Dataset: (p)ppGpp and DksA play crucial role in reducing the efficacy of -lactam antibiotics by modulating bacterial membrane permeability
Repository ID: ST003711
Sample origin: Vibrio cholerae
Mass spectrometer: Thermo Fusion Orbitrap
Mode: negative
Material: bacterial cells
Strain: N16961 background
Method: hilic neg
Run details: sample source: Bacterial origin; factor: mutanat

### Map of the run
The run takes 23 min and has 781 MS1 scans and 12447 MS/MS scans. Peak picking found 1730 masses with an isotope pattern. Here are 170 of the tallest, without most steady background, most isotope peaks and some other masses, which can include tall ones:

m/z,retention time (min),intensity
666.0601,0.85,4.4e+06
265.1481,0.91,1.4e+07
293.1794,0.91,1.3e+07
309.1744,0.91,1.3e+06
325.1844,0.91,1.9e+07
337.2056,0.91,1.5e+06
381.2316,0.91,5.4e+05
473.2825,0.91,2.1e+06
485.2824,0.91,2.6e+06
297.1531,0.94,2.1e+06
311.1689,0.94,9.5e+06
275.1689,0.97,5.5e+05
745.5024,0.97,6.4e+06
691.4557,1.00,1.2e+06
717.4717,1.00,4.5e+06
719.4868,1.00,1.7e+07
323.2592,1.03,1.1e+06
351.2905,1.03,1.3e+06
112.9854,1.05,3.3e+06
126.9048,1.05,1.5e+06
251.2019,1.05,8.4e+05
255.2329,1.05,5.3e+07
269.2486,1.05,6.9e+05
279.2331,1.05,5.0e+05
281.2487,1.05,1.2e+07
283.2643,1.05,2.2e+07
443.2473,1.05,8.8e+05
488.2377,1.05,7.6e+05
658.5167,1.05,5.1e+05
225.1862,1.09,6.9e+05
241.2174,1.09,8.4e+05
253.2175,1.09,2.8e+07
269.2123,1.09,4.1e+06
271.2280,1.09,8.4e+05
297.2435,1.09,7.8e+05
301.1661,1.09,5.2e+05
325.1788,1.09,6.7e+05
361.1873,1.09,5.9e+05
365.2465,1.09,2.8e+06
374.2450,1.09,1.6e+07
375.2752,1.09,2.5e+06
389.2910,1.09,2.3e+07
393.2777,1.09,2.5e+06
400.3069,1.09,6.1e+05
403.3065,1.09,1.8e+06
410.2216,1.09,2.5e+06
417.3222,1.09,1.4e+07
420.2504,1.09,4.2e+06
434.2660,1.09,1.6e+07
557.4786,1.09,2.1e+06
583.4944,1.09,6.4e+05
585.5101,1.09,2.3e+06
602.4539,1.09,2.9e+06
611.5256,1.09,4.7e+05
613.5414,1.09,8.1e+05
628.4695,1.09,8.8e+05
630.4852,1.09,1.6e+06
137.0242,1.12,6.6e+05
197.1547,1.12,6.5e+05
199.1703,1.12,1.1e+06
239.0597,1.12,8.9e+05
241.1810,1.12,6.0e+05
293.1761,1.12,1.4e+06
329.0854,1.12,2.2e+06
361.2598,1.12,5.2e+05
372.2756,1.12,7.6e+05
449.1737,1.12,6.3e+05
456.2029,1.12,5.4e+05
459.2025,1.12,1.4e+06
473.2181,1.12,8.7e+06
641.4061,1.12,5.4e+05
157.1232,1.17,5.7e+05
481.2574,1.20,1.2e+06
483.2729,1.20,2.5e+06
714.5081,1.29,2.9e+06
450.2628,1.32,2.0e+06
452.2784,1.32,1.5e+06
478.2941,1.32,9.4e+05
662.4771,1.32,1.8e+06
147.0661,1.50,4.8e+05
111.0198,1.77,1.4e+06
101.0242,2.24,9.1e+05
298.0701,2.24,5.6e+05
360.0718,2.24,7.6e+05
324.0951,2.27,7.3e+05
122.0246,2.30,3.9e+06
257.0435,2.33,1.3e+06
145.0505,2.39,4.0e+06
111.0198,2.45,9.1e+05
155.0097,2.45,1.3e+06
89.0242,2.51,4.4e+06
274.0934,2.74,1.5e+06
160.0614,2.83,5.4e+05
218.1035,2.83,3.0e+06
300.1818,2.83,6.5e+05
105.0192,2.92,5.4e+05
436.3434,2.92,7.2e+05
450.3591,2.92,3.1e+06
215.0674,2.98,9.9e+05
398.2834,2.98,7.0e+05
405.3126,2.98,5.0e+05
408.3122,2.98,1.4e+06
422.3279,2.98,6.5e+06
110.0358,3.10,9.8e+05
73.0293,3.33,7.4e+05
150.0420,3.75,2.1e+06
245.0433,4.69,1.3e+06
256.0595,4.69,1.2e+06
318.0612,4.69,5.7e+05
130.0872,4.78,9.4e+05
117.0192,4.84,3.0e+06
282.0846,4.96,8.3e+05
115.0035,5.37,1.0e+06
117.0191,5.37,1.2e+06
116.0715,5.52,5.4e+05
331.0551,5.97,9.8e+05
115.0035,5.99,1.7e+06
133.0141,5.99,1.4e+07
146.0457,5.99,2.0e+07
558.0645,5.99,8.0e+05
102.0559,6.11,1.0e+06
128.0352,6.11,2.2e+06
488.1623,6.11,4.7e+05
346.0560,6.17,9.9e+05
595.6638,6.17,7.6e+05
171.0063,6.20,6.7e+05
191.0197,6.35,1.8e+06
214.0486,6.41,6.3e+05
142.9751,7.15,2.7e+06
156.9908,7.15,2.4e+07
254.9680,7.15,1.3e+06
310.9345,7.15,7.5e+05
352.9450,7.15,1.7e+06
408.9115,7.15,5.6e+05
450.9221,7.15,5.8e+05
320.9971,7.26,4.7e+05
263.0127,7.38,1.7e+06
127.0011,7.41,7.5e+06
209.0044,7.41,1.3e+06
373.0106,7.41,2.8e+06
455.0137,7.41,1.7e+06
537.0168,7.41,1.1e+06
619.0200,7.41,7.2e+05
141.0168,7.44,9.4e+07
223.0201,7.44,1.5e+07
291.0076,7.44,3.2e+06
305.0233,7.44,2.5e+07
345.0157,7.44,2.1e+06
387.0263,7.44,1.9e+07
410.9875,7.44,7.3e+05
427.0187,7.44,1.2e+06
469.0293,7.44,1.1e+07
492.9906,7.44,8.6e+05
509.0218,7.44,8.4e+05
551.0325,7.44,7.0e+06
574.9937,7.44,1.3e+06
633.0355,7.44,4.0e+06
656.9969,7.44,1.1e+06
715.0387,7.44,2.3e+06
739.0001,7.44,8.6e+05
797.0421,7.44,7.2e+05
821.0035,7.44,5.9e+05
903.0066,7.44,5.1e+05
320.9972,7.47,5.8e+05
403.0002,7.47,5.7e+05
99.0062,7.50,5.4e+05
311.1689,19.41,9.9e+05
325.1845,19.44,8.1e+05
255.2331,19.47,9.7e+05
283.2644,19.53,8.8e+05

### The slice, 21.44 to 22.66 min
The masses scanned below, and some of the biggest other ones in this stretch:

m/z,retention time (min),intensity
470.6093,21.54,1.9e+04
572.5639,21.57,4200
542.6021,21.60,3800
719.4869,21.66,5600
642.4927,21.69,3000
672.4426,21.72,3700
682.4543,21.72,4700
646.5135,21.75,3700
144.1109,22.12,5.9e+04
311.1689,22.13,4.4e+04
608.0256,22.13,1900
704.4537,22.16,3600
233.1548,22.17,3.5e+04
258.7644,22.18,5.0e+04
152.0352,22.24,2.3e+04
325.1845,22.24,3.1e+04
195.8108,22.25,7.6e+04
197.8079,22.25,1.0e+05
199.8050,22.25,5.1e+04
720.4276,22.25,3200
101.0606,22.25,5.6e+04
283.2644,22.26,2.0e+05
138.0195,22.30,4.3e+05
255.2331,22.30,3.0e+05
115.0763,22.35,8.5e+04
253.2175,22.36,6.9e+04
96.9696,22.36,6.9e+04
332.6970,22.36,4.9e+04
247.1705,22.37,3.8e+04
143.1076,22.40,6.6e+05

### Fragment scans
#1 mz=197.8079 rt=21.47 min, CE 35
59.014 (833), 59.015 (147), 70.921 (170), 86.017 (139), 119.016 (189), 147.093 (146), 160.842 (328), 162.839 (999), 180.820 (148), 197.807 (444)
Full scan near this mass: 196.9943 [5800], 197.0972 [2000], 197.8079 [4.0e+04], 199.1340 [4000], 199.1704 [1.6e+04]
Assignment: Likely inorganic or metal-containing ion.

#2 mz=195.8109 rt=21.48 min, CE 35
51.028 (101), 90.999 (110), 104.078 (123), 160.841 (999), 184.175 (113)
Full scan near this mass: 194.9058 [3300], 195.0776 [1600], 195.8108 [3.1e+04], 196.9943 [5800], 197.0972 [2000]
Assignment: Likely inorganic or metal-containing ion. This scan alone may not settle the call.

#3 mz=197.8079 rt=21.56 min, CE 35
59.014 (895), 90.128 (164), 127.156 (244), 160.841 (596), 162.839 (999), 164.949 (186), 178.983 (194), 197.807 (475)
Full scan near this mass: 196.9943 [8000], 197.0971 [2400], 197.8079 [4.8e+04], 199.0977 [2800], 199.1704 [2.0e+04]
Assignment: Likely inorganic or metal-containing ion.

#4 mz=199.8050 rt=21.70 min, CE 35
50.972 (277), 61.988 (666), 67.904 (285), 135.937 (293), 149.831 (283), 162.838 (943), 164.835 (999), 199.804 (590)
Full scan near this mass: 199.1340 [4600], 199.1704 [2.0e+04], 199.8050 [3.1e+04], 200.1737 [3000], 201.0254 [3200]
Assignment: Likely inorganic or metal-containing ion. This scan alone may not settle the call.

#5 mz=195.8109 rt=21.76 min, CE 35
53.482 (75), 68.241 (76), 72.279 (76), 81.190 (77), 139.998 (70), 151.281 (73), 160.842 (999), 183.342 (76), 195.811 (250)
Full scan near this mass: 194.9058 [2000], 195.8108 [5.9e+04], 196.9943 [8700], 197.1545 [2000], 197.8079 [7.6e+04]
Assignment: Likely inorganic or metal-containing ion. This scan alone may not settle the call.

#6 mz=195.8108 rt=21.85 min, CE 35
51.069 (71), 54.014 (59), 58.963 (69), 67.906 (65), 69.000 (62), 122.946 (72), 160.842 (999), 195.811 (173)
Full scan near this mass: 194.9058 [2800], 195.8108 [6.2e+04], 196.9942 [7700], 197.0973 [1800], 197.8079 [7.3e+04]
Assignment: Likely inorganic or metal-containing ion.

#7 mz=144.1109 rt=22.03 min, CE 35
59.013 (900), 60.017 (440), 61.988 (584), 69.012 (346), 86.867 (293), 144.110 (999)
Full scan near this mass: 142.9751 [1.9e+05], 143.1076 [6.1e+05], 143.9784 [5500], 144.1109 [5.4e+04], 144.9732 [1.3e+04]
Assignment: Ion formula probably C8H15O2-. The selected precursor is its M+1 isotope peak.

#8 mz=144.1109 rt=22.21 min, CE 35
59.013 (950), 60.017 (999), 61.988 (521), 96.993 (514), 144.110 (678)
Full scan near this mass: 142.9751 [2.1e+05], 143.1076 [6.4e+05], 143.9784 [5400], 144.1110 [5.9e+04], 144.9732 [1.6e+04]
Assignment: Ion formula C8H15O2-; adduct and structure open. The selected precursor is its M+1 isotope peak.

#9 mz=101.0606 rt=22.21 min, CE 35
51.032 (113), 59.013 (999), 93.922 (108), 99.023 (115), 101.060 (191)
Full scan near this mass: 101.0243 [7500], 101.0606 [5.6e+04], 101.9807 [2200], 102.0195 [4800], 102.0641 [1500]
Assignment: Likely formula C5H10O2 ([M-H]-, ion C5H9O2-). This scan alone may not settle the call.
Peak assignments: 59.013 C2H3O2- (C3H6 lost); 101.060 C5H9O2- (precursor)

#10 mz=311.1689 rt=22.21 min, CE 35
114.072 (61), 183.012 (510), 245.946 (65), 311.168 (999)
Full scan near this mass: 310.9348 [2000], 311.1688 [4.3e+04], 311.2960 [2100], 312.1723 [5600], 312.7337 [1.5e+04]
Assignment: Ion formula probably C17H27O3S-.
Chance of each structure for C17H28O3S [M-H]-: C11-LAS, CCCCCCC(CCCC)c1ccc(S(=O)(=O)O)cc1, p=0.18; 4-undecan-3-ylbenzenesulfonic acid, CCCCCCCCC(CC)c1ccc(S(=O)(=O)O)cc1, p=0.06; 4-undecylbenzenesulfonic acid, CCCCCCCCCCCc1ccc(S(=O)(=O)O)cc1, p=0.03; something else, p=0.73
Peak assignments: 183.012 C8H7O3S-; 311.168 C17H27O3S- (precursor)

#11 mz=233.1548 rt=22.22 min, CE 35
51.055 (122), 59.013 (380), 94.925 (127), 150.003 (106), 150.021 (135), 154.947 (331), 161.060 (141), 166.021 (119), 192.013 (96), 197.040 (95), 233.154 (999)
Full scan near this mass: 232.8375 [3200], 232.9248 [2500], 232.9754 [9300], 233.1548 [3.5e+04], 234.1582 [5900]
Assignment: Ion formula probably C15H21O2-.

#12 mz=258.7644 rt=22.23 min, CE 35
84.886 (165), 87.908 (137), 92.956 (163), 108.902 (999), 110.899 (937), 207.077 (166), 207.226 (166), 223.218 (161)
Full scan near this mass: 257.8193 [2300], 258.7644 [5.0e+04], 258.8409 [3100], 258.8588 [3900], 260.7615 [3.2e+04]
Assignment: Likely inorganic or metal-containing ion.

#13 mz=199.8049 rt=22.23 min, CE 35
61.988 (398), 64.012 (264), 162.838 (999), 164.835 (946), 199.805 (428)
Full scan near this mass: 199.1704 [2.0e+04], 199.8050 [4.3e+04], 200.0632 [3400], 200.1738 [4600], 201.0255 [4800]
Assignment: Likely inorganic or metal-containing ion. This scan alone may not settle the call.

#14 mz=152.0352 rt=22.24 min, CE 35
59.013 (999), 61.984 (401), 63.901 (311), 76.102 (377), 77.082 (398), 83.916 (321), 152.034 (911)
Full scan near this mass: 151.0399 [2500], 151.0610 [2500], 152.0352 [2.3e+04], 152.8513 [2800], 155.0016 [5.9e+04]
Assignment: Ion formula probably C7H6NO3-.

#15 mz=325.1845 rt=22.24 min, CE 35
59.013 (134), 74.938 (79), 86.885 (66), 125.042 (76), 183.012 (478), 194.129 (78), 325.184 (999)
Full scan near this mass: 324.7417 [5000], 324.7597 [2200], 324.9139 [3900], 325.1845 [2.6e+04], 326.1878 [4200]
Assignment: Likely formula C18H30O3S ([M-H]-, ion C18H29O3S-). This scan alone may not settle the call.
Peak assignments: 59.013 C2H3O2-; 125.042 C7H9S-; 183.012 C8H7O3S-; 325.184 C18H29O3S- (precursor)

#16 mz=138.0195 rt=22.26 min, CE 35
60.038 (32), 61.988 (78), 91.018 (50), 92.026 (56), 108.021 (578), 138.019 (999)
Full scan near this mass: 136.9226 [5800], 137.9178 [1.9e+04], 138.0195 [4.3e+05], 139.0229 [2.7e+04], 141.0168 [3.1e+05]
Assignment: Ion formula C6H4NO3-; adduct and structure open.

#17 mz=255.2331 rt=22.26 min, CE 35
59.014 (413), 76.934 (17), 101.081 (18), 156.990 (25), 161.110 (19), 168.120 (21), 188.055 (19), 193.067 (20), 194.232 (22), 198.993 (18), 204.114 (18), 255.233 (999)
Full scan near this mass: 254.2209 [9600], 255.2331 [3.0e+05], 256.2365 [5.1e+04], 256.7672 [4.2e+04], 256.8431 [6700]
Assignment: Likely formula C16H32O2 ([M-H]-, ion C16H31O2-).
Chance of each structure for C16H32O2 [M-H]-: Tetradecyl acetate, CCCCCCCCCCCCCCOC(C)=O, p=0.09; tetradecan-2-yl acetate, CCCCCCCCCCCCC(C)OC(C)=O, p=0.03; something else, p=0.88
Peak assignments: 59.014 C2H3O2-; 255.233 C16H31O2- (precursor)

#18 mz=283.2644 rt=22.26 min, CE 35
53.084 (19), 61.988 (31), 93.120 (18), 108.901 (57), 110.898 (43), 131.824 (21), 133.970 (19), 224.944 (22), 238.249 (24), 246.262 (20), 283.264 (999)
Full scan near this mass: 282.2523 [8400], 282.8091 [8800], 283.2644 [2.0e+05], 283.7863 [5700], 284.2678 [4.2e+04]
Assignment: Ion formula probably C18H35O2-.

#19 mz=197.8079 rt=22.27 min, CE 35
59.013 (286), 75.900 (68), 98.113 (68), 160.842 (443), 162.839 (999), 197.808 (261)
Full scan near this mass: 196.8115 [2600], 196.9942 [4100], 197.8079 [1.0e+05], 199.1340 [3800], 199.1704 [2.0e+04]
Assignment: Likely inorganic or metal-containing ion.

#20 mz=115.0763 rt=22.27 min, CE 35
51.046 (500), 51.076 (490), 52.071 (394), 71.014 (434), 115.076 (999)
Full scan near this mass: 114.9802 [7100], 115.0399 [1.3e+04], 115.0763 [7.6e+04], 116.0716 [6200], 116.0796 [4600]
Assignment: Ion formula probably C6H11O2-. This scan alone may not settle the call.

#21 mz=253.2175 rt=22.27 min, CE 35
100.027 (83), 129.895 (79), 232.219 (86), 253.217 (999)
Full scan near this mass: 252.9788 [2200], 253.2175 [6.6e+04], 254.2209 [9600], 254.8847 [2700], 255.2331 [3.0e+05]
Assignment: Ion formula probably C16H29O2-.

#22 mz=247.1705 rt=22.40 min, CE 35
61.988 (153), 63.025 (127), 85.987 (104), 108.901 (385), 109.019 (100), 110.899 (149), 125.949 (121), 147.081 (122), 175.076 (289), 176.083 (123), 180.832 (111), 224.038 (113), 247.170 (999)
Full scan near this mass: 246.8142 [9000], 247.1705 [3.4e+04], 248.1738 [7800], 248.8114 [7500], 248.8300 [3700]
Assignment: Ion formula probably C16H23O2-.

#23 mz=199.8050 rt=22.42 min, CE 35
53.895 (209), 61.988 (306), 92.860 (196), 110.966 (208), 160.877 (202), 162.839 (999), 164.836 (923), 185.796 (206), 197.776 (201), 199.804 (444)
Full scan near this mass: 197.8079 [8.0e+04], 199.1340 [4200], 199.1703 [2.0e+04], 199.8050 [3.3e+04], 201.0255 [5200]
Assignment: Likely inorganic or metal-containing ion. This scan alone may not settle the call.

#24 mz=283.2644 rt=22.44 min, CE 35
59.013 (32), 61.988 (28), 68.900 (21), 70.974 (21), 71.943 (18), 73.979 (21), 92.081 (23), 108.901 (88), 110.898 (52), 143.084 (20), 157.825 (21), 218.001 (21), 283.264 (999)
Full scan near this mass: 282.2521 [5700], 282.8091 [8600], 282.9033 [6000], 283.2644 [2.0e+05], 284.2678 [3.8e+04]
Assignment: Ion formula probably C18H35O2-.

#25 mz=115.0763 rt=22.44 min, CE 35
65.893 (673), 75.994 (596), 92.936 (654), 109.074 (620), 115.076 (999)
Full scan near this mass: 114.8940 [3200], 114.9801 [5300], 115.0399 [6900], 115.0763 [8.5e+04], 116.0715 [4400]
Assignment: Ion formula probably C6H11O2-. This scan alone may not settle the call. Much of the strong signal is not assigned to this ion.

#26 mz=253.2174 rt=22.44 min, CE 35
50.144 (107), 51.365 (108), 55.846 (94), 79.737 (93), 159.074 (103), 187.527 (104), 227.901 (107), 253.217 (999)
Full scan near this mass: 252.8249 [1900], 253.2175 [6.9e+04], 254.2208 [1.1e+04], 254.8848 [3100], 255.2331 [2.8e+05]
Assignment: Ion formula probably C16H29O2-. This scan alone may not settle the call.

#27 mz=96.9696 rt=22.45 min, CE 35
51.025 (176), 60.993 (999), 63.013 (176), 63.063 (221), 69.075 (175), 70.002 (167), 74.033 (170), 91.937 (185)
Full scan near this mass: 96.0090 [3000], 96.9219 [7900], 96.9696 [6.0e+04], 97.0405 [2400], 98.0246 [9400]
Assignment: Ion formula probably CH2ClO3-. This scan alone may not settle the call. Much of the strong signal is not assigned to this ion.

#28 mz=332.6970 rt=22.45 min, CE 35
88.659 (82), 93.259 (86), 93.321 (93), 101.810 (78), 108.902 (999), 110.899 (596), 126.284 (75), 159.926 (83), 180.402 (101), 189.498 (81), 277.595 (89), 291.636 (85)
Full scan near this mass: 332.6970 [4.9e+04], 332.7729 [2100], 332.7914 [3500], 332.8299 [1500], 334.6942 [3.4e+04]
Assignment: Likely inorganic or metal-containing ion. This scan alone may not settle the call.

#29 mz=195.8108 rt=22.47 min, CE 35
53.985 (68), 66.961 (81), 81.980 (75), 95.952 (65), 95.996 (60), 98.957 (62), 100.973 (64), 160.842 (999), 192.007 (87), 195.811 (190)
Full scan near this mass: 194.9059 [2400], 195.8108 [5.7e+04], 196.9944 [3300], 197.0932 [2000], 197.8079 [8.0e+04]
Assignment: Likely inorganic or metal-containing ion.

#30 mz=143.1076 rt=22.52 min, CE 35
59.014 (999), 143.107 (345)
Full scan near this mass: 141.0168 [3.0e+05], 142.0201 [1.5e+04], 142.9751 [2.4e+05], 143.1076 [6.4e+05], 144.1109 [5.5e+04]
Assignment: Likely formula C8H16O2 ([M-H]-, ion C8H15O2-). This scan alone may not settle the call.
Chance of each structure for C8H16O2 [M-H]-: Hexyl acetate, CCCCCCOC(C)=O, p=0.22; something else, p=0.78
Peak assignments: 59.014 C2H3O2- (C6H12 lost); 143.107 C8H15O2- (precursor)

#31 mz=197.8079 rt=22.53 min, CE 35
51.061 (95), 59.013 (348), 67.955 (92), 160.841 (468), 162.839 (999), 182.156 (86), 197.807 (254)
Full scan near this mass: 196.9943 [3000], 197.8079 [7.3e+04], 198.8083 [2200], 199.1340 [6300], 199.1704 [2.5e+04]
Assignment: Likely inorganic or metal-containing ion.

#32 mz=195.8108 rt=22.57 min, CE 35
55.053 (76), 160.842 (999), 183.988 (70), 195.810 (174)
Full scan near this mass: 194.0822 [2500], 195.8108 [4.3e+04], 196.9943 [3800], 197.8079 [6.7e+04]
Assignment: Likely inorganic or metal-containing ion. This scan alone may not settle the call.

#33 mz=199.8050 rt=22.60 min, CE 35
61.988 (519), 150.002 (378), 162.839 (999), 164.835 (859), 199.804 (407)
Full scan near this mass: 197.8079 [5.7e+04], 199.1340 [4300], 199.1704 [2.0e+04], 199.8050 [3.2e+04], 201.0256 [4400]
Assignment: Likely inorganic or metal-containing ion.

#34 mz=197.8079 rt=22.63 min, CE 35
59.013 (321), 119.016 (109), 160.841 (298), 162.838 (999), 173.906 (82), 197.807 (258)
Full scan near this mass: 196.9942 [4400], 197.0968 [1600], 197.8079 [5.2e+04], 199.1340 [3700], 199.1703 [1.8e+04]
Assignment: Likely inorganic or metal-containing ion.

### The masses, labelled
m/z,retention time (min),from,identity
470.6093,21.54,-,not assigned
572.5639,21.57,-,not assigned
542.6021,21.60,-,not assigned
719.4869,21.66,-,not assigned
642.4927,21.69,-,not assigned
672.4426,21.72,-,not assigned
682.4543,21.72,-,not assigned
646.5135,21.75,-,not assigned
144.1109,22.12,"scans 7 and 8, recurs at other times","perhaps an isotope peak of C8H15O2- (perhaps background, or a peak's tail)"
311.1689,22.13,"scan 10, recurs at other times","tentatively C17H27O3S- (perhaps background, or a peak's tail)"
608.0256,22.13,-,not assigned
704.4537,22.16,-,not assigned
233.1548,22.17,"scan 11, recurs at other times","tentatively C15H21O2- (perhaps background, or a peak's tail)"
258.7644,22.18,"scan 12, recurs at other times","probably an inorganic or metal-containing ion (perhaps background, or a peak's tail)"
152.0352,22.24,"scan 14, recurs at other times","tentatively C7H6NO3- (perhaps background, or a peak's tail)"
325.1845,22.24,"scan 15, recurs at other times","probably C18H30O3S [M-H]- (perhaps background, or a peak's tail)"
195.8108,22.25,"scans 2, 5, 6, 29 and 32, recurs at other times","probably an inorganic or metal-containing ion (perhaps background, or a peak's tail)"
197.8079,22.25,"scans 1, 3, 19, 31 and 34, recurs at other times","probably an inorganic or metal-containing ion (perhaps background, or a peak's tail)"
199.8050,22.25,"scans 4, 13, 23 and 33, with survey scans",probably an isotope peak of 197.8079
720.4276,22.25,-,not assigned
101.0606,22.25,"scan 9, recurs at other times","probably C5H10O2 [M-H]- (perhaps background, or a peak's tail)"
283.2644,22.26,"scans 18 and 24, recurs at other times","tentatively C18H35O2- (perhaps background, or a peak's tail)"
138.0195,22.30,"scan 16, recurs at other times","probably C6H4NO3- (perhaps background, or a peak's tail)"
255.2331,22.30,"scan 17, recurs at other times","probably C16H32O2 [M-H]- (perhaps background, or a peak's tail)"
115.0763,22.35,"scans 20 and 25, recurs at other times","tentatively C6H11O2- (perhaps background, or a peak's tail)"
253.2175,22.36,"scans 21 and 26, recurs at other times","tentatively C16H29O2- (perhaps background, or a peak's tail)"
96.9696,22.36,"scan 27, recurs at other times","tentatively CH2ClO3- (the spectrum may be mixed) (perhaps background, or a peak's tail)"
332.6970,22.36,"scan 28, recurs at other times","probably an inorganic or metal-containing ion (perhaps background, or a peak's tail)"
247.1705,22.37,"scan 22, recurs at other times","tentatively C16H23O2- (perhaps background, or a peak's tail)"
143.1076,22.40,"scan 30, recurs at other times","probably C8H16O2 [M-H]- (perhaps background, or a peak's tail)"